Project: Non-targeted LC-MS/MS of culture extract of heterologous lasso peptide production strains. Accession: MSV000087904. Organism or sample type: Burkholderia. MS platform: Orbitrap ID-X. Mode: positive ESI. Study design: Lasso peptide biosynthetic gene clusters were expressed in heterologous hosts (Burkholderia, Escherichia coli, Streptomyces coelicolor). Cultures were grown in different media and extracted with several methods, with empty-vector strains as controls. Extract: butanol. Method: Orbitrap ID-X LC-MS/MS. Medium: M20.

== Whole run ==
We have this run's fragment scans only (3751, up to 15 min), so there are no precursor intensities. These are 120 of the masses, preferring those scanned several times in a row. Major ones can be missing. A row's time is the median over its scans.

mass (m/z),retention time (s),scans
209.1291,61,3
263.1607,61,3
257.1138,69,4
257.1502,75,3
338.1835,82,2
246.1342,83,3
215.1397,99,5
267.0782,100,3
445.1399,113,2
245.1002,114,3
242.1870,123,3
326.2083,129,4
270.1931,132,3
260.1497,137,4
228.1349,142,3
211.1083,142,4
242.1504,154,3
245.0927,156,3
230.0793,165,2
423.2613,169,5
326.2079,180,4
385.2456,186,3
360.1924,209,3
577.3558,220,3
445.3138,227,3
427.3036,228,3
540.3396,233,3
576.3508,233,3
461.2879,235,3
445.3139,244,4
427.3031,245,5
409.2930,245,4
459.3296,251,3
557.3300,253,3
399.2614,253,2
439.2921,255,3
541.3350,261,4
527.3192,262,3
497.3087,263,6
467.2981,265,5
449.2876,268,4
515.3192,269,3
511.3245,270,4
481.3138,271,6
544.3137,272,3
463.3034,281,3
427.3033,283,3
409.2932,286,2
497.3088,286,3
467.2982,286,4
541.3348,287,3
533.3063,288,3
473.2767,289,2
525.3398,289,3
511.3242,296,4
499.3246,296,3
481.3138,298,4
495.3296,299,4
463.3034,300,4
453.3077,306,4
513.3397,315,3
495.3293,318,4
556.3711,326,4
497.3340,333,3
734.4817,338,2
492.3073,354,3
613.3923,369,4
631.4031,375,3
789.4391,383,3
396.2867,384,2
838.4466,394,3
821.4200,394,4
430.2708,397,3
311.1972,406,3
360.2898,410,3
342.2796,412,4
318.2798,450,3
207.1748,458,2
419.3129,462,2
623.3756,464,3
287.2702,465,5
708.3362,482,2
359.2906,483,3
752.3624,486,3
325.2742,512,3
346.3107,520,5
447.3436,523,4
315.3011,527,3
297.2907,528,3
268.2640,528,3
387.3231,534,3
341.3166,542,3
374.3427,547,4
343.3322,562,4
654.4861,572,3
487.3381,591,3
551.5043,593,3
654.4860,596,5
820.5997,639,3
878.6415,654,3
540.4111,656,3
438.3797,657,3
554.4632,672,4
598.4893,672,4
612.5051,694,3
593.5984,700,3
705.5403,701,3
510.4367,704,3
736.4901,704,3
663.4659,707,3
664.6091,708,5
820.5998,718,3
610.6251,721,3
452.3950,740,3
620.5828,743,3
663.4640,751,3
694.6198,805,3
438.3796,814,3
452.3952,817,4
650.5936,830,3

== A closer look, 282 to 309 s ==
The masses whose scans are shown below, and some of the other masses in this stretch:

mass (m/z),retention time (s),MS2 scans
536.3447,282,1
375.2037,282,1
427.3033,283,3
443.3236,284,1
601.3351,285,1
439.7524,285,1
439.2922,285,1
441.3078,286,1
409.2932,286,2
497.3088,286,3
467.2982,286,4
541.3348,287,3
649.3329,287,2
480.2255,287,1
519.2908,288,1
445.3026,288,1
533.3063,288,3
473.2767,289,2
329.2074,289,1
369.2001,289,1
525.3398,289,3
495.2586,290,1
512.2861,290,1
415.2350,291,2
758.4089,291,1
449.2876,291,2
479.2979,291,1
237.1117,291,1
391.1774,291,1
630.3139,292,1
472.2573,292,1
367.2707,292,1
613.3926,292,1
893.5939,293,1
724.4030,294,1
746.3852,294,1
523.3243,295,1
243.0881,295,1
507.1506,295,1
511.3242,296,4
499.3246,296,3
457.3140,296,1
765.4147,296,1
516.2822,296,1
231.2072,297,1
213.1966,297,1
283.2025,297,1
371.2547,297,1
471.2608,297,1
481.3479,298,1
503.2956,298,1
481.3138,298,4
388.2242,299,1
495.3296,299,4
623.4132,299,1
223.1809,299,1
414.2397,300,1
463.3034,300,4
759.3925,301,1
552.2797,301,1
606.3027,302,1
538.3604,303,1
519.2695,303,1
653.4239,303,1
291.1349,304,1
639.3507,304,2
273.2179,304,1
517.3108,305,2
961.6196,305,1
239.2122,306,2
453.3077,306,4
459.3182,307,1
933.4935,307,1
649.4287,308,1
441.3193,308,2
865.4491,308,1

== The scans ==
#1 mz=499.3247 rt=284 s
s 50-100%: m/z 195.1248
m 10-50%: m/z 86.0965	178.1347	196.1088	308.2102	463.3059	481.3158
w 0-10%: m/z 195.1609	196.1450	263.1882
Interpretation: Small ions: 86.0965 C5H12N+.

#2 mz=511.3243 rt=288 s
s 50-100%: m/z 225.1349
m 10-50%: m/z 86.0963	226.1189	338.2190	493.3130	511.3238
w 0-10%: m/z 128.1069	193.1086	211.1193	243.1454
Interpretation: Best ion formula, uncertain: C24H43N6O6+.
Peaks:
  86.0963 = C5H12N+
  225.1349 = C10H17N4O2+
  226.1189 = C10H16N3O3+
  243.1454 = C10H19N4O3+
  338.2190 = C16H28N5O3+
  493.3130 = C24H41N6O5+
  511.3238 = C24H43N6O6+ (precursor)

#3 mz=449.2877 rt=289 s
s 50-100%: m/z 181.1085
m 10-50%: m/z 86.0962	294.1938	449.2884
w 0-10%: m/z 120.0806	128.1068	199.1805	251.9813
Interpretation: Best ion formula, uncertain: C20H38N6NaO4+. This ion alone may not settle the call.
Peaks:
  86.0962 = C5H12N+
  128.1068 = C7H14NO+
  181.1085 = C8H13N4O+
  199.1805 = C11H23N2O+
  449.2884 = C20H38N6NaO4+ (precursor)

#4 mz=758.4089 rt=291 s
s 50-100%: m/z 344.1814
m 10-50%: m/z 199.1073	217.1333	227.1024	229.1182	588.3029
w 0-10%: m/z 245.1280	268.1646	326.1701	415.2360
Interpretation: Likely formula C37H55N7O10 ([M+H]+, ion C37H56N7O10+). Class: Carboxylic acids and derivatives.
Chance of each structure for C37H55N7O10 [M+H]+:
  22% CC(NC(=O)C(N)C(C)C)C(=O)N1CCCC1C(=O)NC(Cc1ccccc1)C(=O)N1CCCC1C(=O)NC(CCC(=O)O)C(=O)NC(C(=O)O)C(C)C (in silico)
  78% not listed
Peaks:
  199.1073 = C9H15N2O3+
  217.1333 = C13H17N2O+
  227.1024 = C10H15N2O4+
  229.1182 = C10H17N2O4+
  245.1280 = C14H17N2O2+
  326.1701 = C15H24N3O5+
  344.1814 = C15H26N3O6+
  588.3029 = C29H42N5O8+

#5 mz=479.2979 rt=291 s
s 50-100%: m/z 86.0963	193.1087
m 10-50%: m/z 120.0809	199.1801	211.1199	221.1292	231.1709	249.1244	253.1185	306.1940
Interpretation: Likely formula C21H40N6O5 ([M+Na]+, ion C21H40N6NaO5+). This ion alone may not settle the call.
Peaks:
  86.0963 = C5H12N+
  120.0809 = C8H10N+
  193.1087 = C9H13N4O+
  199.1801 = C11H23N2O+

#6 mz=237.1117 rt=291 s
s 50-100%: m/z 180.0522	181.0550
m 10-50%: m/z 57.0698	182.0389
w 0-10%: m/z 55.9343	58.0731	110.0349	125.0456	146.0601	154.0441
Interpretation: Small ions: 57.0698 C4H9+.

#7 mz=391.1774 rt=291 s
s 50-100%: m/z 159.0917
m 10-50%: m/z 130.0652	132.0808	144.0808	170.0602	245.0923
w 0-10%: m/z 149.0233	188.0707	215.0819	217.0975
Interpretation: Level 2: H-trp-trp-oh | C22H22N4O3 | [M+H]+ | NC(Cc1c[nH]c2ccccc12)C(=O)NC(Cc1c[nH]c2ccccc12)C(=O)O Stereochemistry is not determined. Belongs to Organic acids and derivatives / Carboxylic acids and derivatives.
Peaks:
  130.0652 = C9H8N+ indolylmethyl (quinolinium)
  132.0808 = C9H10N+
  144.0808 = C10H10N+
  149.0233 = C8H5O3+
  159.0917 = C10H11N2+ tryptophan immonium
  170.0602 = C11H8NO+
  188.0707 = C11H10NO2+
  215.0819 = C12H11N2O2+
  217.0975 = C12H13N2O2+
  245.0923 = C13H13N2O3+

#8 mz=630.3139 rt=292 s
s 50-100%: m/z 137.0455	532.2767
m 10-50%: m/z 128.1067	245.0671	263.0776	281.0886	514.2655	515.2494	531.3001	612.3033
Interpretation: Mass differences fit H2O to 612.3033.

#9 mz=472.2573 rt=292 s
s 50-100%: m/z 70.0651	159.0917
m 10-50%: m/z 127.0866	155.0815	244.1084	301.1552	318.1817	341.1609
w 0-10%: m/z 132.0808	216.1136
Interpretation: Tentatively CC(C)CC(NC(=O)C(Cc1c[nH]c2ccccc12)NC(=O)C1CCCN1C(=O)CN)C(=O)O or a related isomer (C24H33N5O5, [M+H]+). Class: Polypeptides.
Chance of each structure for C24H33N5O5 [M+H]+:
  6% CC(C)CC(NC(=O)C(Cc1c[nH]c2ccccc12)NC(=O)C1CCCN1C(=O)CN)C(=O)O
  4% CCC(C)C(NC(=O)C(Cc1c[nH]c2ccccc12)NC(=O)C1CCCN1C(=O)CN)C(=O)O (in silico)
  90% not listed
Peaks:
  70.0651 = C4H8N+
  127.0866 = C6H11N2O+
  132.0808 = C9H10N+
  155.0815 = C7H11N2O2+
  159.0917 = C10H11N2+
  216.1136 = C12H14N3O+
  244.1084 = C13H14N3O2+
  301.1552 = C17H21N2O3+
  318.1817 = C17H24N3O3+
  341.1609 = C18H21N4O3+

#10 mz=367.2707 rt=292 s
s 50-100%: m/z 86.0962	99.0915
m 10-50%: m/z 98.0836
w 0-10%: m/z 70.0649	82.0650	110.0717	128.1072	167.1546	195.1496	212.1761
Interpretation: Ranked ion formulas (unconfirmed): C19H35N4O3+ 0.66. The first would be C19H34N4O3 as [M+H]+. If C19H35N4O3+: fragment formulas: 212.1761 C11H22N3O+, 195.1496 C11H19N2O+, 167.1546 C10H19N2+, 128.1072 C7H14NO+, 99.0915 C5H11N2+, 86.0962 C5H12N+, 82.0650 C5H8N+, 70.0649 C4H8N+.

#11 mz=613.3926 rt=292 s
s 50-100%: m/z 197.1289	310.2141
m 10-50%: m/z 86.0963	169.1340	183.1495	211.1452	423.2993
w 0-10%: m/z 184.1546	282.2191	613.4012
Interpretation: Best ion formula, uncertain: C29H53N6O8+. This scan alone may not settle the call.
Peaks:
  86.0963 = C5H12N+
  169.1340 = C9H17N2O+
  183.1495 = C10H19N2O+
  197.1289 = C10H17N2O2+
  423.2993 = C27H39N2O2+

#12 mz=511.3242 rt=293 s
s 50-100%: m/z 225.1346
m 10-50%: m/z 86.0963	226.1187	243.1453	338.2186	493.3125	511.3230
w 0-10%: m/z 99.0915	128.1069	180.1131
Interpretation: Best ion formula, uncertain: C24H43N6O6+.
Peaks:
  86.0963 = C5H12N+
  225.1346 = C10H17N4O2+
  226.1187 = C10H16N3O3+
  243.1453 = C10H19N4O3+
  338.2186 = C16H28N5O3+
  493.3125 = C24H41N6O5+
  511.3230 = C24H43N6O6+ (precursor)

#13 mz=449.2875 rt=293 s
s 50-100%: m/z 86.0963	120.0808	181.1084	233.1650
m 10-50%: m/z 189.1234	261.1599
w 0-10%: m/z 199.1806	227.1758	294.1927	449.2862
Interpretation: Tentatively leupeptin, CC(=O)NC(CC(C)C)C(=O)NC(CC(C)C)C(=O)NC(C=O)CCCNC(=N)N or a related isomer (C20H38N6O4, [M+Na]+). Class: Carboxylic acids and derivatives. This ion alone may not settle the call.
Peaks:
  86.0963 = C5H12N+
  120.0808 = C8H10N+
  181.1084 = C8H13N4O+
  189.1234 = C8H17N2O3+
  199.1806 = C11H23N2O+
  233.1650 = C14H21N2O+
  261.1599 = C15H21N2O2+
  294.1927 = C14H24N5O2+
  449.2862 = C20H38N6NaO4+ (precursor)

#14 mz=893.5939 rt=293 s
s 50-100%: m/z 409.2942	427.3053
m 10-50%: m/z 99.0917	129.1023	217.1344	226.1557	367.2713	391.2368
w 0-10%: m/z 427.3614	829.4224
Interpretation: Small ions: 129.1023 C6H13N2O+, 99.0917 C5H11N2+.

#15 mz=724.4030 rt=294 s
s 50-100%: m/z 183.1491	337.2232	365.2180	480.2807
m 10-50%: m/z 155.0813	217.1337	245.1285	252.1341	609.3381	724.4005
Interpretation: Likely formula C37H53N7O8 ([M+H]+, ion C37H54N7O8+).
Chance of each structure for C37H53N7O8 [M+H]+:
  15% CCC(C)C(NC(=O)C1CCCN1C(=O)CNC(=O)C1CCCN1C(=O)C(Cc1ccccc1)NC(=O)C1CCCN1)C(=O)N1CCCC1C(=O)O (in silico)
  3% CC(C)CC(NC(=O)C1CCCN1C(=O)CNC(=O)C1CCCN1C(=O)C(Cc1ccccc1)NC(=O)C1CCCN1)C(=O)N1CCCC1C(=O)O (in silico)
  82% not listed
Peaks:
  155.0813 = C7H11N2O2+
  183.1491 = C10H19N2O+
  217.1337 = C13H17N2O+
  245.1285 = C14H17N2O2+
  252.1341 = C12H18N3O3+
  480.2807 = C23H38N5O6+
  609.3381 = C32H45N6O6+
  724.4005 = C37H54N7O8+ (precursor)

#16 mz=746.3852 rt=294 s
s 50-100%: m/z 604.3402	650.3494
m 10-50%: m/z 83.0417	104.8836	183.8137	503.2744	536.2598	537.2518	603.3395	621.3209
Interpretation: Comes out with scan 15, and the two masses fit one molecule, C37H53N7O8, as [M+H]+ there and [M+Na]+ here. So this ion is probably C37H53N7NaO8+.
Peaks:
  621.3209 = C36H41N6O4+

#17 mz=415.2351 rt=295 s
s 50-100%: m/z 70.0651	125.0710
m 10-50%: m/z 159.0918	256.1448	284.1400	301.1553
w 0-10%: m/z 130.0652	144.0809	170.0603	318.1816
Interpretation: Tentatively CCC(C)C(NC(=O)C(Cc1c[nH]c2ccccc12)NC(=O)C1CCCN1)C(=O)O or a related isomer (C22H30N4O4, [M+H]+).
Chance of each structure for C22H30N4O4 [M+H]+:
  24% CCC(C)C(NC(=O)C(Cc1c[nH]c2ccccc12)NC(=O)C1CCCN1)C(=O)O
  12% CC(C)CC(NC(=O)C(Cc1c[nH]c2ccccc12)NC(=O)C1CCCN1)C(=O)O
  64% not listed
Peaks:
  70.0651 = C4H8N+
  125.0710 = C6H9N2O+
  130.0652 = C9H8N+
  144.0809 = C10H10N+
  159.0918 = C10H11N2+
  170.0603 = C11H8NO+
  256.1448 = C15H18N3O+
  284.1400 = C16H18N3O2+
  301.1553 = C17H21N2O3+
  318.1816 = C17H24N3O3+

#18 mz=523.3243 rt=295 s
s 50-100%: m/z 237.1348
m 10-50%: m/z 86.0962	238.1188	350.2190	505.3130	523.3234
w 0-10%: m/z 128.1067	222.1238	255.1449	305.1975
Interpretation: Best ion formula, uncertain: C25H43N6O6+.
Peaks:
  86.0962 = C5H12N+
  237.1348 = C11H17N4O2+
  238.1188 = C11H16N3O3+
  305.1975 = C16H25N4O2+
  350.2190 = C17H28N5O3+
  505.3130 = C25H41N6O5+
  523.3234 = C25H43N6O6+ (precursor)

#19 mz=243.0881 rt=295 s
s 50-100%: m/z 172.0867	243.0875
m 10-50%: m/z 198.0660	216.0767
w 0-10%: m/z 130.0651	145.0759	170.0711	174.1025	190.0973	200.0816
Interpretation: lumichrome, C12H10N4O2, [M+H]+, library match (level 2). SMILES c1c(C)c(C)cc2nc3c(O)nc(O)nc3nc12.
Peaks:
  130.0651 = C9H8N+
  145.0759 = C9H9N2+
  170.0711 = C10H8N3+
  172.0867 = C10H10N3+
  198.0660 = C11H8N3O+
  200.0816 = C11H10N3O+
  216.0767 = C11H10N3O2+
  243.0875 = C12H11N4O2+ (precursor)

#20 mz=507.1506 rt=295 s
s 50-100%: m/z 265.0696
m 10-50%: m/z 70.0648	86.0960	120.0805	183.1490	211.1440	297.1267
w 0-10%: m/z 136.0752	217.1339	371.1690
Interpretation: Appears at about the same time as scan 19, and the two masses fit one molecule, C12H10N4O2, as [M+H]+ there and [2M+Na]+ here. [2M+Na]+ of C12H10N4O2, probably lumichrome, Cc1cc2nc3[nH]c(=O)[nH]c(=O)c3nc2cc1C. Class: Pteridines and derivatives. This ion alone may not settle the call.
Peaks:
  70.0648 = C4H8N+
  120.0805 = C8H10N+
  265.0696 = C12H10N4NaO2+

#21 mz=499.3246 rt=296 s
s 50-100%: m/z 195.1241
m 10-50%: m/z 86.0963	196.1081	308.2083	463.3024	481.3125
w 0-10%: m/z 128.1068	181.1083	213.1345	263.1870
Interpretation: Mass differences fit H2O to 481.3125, 2 H2O to 463.3024. Small ions: 86.0963 C5H12N+.

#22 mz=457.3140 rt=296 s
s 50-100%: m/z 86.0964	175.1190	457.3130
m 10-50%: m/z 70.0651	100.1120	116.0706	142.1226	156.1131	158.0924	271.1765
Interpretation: Likely formula C21H40N6O5 ([M+H]+, ion C21H41N6O5+). Class: Polypeptides.
Peaks:
  70.0651 = C4H8N+
  86.0964 = C5H12N+
  100.1120 = C6H14N+
  116.0706 = C5H10NO2+
  142.1226 = C8H16NO+
  156.1131 = C7H14N3O+
  158.0924 = C6H12N3O2+
  175.1190 = C6H15N4O2+
  271.1765 = C12H23N4O3+
  457.3130 = C21H41N6O5+ (precursor)

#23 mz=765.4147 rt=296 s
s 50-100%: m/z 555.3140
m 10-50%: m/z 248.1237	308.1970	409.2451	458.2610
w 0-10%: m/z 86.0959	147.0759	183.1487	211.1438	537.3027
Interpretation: Small ions: 147.0759 C5H11N2O3+, 86.0959 C5H12N+.

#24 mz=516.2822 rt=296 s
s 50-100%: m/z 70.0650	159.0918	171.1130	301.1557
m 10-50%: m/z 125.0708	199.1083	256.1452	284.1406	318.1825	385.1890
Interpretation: Likely formula C26H37N5O6 ([M+H]+, ion C26H38N5O6+).
Chance of each structure for C26H37N5O6 [M+H]+:
  8% CC(C)CC(NC(=O)C(Cc1c[nH]c2ccccc12)NC(=O)C1CCCN1C(=O)C(N)C(C)O)C(=O)O (in silico)
  4% CCC(C)C(NC(=O)C(Cc1c[nH]c2ccccc12)NC(=O)C1CCCN1C(=O)C(N)C(C)O)C(=O)O (in silico)
  88% not listed
Peaks:
  70.0650 = C4H8N+
  125.0708 = C6H9N2O+
  159.0918 = C10H11N2+
  171.1130 = C8H15N2O2+
  199.1083 = C9H15N2O3+
  256.1452 = C15H18N3O+
  301.1557 = C17H21N2O3+

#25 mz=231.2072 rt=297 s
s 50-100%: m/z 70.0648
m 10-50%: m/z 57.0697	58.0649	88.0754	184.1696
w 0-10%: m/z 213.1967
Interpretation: Ion formula C12H27N2O2+; adduct and structure open.
Peaks:
  57.0697 = C4H9+
  58.0649 = C3H8N+
  70.0648 = C4H8N+
  88.0754 = C4H10NO+
  184.1696 = C11H22NO+
  213.1967 = C12H25N2O+

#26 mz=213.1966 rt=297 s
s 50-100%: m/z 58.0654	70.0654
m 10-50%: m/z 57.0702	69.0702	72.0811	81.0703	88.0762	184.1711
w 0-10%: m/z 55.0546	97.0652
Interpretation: Likely formula C12H24N2O ([M+H]+, ion C12H25N2O+).
Peaks:
  55.0546 = C4H7+
  57.0702 = C4H9+
  58.0654 = C3H8N+
  69.0702 = C5H9+
  70.0654 = C4H8N+
  72.0811 = C4H10N+
  81.0703 = C6H9+
  88.0762 = C4H10NO+
  97.0652 = C6H9O+

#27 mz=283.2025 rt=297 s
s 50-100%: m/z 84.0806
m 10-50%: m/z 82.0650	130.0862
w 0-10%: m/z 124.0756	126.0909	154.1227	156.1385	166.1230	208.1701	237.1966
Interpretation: Ion formula C15H27N2O3+; adduct and structure open. Class: Carboxylic acids and derivatives.
Peaks:
  82.0650 = C5H8N+
  84.0806 = C5H10N+
  130.0862 = C6H12NO2+
  154.1227 = C9H16NO+
  166.1230 = C10H16NO+
  208.1701 = C13H22NO+
  237.1966 = C14H25N2O+

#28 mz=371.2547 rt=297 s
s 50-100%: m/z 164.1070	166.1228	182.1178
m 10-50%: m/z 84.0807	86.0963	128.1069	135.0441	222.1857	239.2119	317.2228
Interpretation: Likely formula C19H34N2O5 ([M+H]+, ion C19H35N2O5+).
Peaks:
  84.0807 = C5H10N+
  86.0963 = C5H12N+
  128.1069 = C7H14NO+
  135.0441 = C8H7O2+
  164.1070 = C10H14NO+
  166.1228 = C10H16NO+
  182.1178 = C10H16NO2+
  222.1857 = C14H24NO+
  239.2119 = C14H27N2O+
  317.2228 = C19H29N2O2+

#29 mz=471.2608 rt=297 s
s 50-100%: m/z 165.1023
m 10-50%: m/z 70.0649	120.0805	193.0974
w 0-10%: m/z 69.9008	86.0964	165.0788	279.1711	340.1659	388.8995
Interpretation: Small ions: 165.1023 C9H13N2O+, 120.0805 C8H10N+, 70.0649 C4H8N+. Ranked ion formulas (unconfirmed): C25H35N4O5+ 0.21.

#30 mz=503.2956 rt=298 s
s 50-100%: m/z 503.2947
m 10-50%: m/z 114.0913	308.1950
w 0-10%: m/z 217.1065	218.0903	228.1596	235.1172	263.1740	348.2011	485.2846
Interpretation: Likely formula C23H40N6O5 ([M+Na]+, ion C23H40N6NaO5+).
Peaks:
  114.0913 = C6H12NO+
  218.0903 = C9H13N3NaO2+
  228.1596 = C12H22NO3+
  235.1172 = C9H16N4NaO2+
  308.1950 = C14H27N3NaO3+
  348.2011 = C15H27N5NaO3+
  485.2846 = C23H38N6NaO4+
  503.2947 = C23H40N6NaO5+ (precursor)

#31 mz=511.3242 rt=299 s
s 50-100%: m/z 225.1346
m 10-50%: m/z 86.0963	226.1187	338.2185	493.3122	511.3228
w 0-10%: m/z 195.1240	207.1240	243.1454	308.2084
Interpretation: Best ion formula, uncertain: C24H43N6O6+.
Peaks:
  86.0963 = C5H12N+
  195.1240 = C9H15N4O+
  225.1346 = C10H17N4O2+
  226.1187 = C10H16N3O3+
  243.1454 = C10H19N4O3+
  338.2185 = C16H28N5O3+
  493.3122 = C24H41N6O5+
  511.3228 = C24H43N6O6+ (precursor)

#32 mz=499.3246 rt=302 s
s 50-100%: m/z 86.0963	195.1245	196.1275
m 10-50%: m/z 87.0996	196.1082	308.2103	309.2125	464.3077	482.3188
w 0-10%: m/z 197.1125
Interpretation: Small ions: 86.0963 C5H12N+.

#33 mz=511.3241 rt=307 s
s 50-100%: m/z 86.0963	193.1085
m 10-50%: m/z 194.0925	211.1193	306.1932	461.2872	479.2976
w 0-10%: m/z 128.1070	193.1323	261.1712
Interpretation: Best ion formula, uncertain: C24H43N6O6+. Class: Carboxylic acids and derivatives. This scan alone may not settle the call.
Peaks:
  86.0963 = C5H12N+
  128.1070 = C7H14NO+
  193.1085 = C9H13N4O+
  194.0925 = C9H12N3O2+
  211.1193 = C9H15N4O2+
  261.1712 = C14H21N4O+
  306.1932 = C15H24N5O2+
  461.2872 = C23H37N6O4+
  479.2976 = C23H39N6O5+

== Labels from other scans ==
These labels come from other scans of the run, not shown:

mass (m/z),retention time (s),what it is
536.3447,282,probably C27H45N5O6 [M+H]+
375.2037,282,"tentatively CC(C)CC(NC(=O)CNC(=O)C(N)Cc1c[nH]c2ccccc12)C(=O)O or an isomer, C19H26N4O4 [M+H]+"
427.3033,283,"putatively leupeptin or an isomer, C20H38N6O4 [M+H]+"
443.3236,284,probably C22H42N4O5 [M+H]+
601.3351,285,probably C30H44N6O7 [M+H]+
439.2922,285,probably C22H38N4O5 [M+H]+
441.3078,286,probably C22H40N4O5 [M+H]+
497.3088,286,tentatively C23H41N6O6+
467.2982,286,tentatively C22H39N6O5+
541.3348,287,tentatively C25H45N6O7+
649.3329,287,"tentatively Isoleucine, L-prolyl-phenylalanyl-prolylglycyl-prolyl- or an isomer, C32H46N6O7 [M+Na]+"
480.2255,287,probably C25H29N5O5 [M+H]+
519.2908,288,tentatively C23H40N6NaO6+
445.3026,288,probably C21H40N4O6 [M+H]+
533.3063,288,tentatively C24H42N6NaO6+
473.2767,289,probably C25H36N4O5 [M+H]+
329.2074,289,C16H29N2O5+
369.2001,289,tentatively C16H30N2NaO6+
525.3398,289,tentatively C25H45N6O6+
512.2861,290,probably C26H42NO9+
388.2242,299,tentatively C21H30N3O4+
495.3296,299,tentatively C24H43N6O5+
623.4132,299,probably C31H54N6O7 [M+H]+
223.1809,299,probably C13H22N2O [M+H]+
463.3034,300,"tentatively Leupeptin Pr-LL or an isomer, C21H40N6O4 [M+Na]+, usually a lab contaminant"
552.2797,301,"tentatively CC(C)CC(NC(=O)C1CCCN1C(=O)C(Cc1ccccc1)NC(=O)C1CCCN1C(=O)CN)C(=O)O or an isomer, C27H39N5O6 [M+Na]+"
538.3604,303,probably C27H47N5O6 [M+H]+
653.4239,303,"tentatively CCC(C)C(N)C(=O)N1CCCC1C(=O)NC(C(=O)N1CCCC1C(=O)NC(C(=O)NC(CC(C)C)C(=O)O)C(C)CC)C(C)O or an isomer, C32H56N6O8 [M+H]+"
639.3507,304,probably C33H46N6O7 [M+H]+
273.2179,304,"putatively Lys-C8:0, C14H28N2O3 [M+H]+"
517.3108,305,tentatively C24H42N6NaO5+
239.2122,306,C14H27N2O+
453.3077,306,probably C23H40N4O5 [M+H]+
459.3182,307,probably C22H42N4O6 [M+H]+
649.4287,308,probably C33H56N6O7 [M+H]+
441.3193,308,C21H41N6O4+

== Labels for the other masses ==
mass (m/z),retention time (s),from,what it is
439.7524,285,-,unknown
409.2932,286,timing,probably [M+H-H2O]+ of the molecule that gives 427.3033 (putatively leupeptin or an isomer)
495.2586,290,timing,probably [M+Na]+ of the molecule that gives 473.2767 (C25H36N4O5)
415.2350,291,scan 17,"tentatively CCC(C)C(NC(=O)C(Cc1c[nH]c2ccccc12)NC(=O)C1CCCN1)C(=O)O or an isomer, C22H30N4O4 [M+H]+"
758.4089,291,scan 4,probably C37H55N7O10 [M+H]+
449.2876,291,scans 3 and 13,"tentatively leupeptin or an isomer, C20H38N6O4 [M+Na]+"
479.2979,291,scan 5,probably C21H40N6O5 [M+Na]+
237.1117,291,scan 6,unknown
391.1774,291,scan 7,"putatively H-trp-trp-oh, C22H22N4O3 [M+H]+"
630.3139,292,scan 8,unknown
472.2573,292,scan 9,"tentatively CC(C)CC(NC(=O)C(Cc1c[nH]c2ccccc12)NC(=O)C1CCCN1C(=O)CN)C(=O)O or an isomer, C24H33N5O5 [M+H]+"
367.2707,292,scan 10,unknown
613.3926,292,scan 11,tentatively C29H53N6O8+
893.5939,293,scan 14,unknown
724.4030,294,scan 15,probably C37H53N7O8 [M+H]+
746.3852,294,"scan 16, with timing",probably [M+Na]+ of the molecule that gives 724.4030 (C37H53N7O8)
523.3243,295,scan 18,tentatively C25H43N6O6+
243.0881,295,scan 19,"putatively lumichrome, C12H10N4O2 [M+H]+"
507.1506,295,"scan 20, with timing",probably [2M+Na]+ of the molecule that gives 243.0881 (putatively lumichrome)
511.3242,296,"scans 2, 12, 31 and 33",tentatively C24H43N6O6+
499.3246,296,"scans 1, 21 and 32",unknown
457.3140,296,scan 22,probably C21H40N6O5 [M+H]+
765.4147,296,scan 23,unknown
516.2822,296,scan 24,probably C26H37N5O6 [M+H]+
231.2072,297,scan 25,C12H27N2O2+
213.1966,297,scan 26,probably C12H24N2O [M+H]+
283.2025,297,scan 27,C15H27N2O3+
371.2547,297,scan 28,probably C19H34N2O5 [M+H]+
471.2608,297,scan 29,unknown
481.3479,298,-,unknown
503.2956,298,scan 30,probably C23H40N6O5 [M+Na]+
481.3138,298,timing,probably [M+H]+ of the molecule that gives 503.2956 (C23H40N6O5)
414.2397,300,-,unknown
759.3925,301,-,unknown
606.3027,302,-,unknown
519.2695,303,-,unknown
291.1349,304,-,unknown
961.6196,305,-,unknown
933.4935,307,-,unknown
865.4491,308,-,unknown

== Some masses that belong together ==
- At 283 s, 2 masses probably come from one molecule, putatively leupeptin or an isomer (C20H38N6O4): 427.3033 [M+H]+ and 409.2932 [M+H-H2O]+.
- At 289 s, 2 masses probably come from one molecule, C25H36N4O5: 473.2767 [M+H]+ and 495.2586 [M+Na]+.
- At 294 s, 2 masses probably come from one molecule, C37H53N7O8: 724.4030 [M+H]+ and 746.3852 [M+Na]+.
- At 295 s, 2 masses probably come from one molecule, putatively lumichrome (C12H10N4O2): 243.0881 [M+H]+ and 507.1506 [2M+Na]+.
- At 298 s, 2 masses probably come from one molecule, C23H40N6O5: 503.2956 [M+Na]+ and 481.3138 [M+H]+.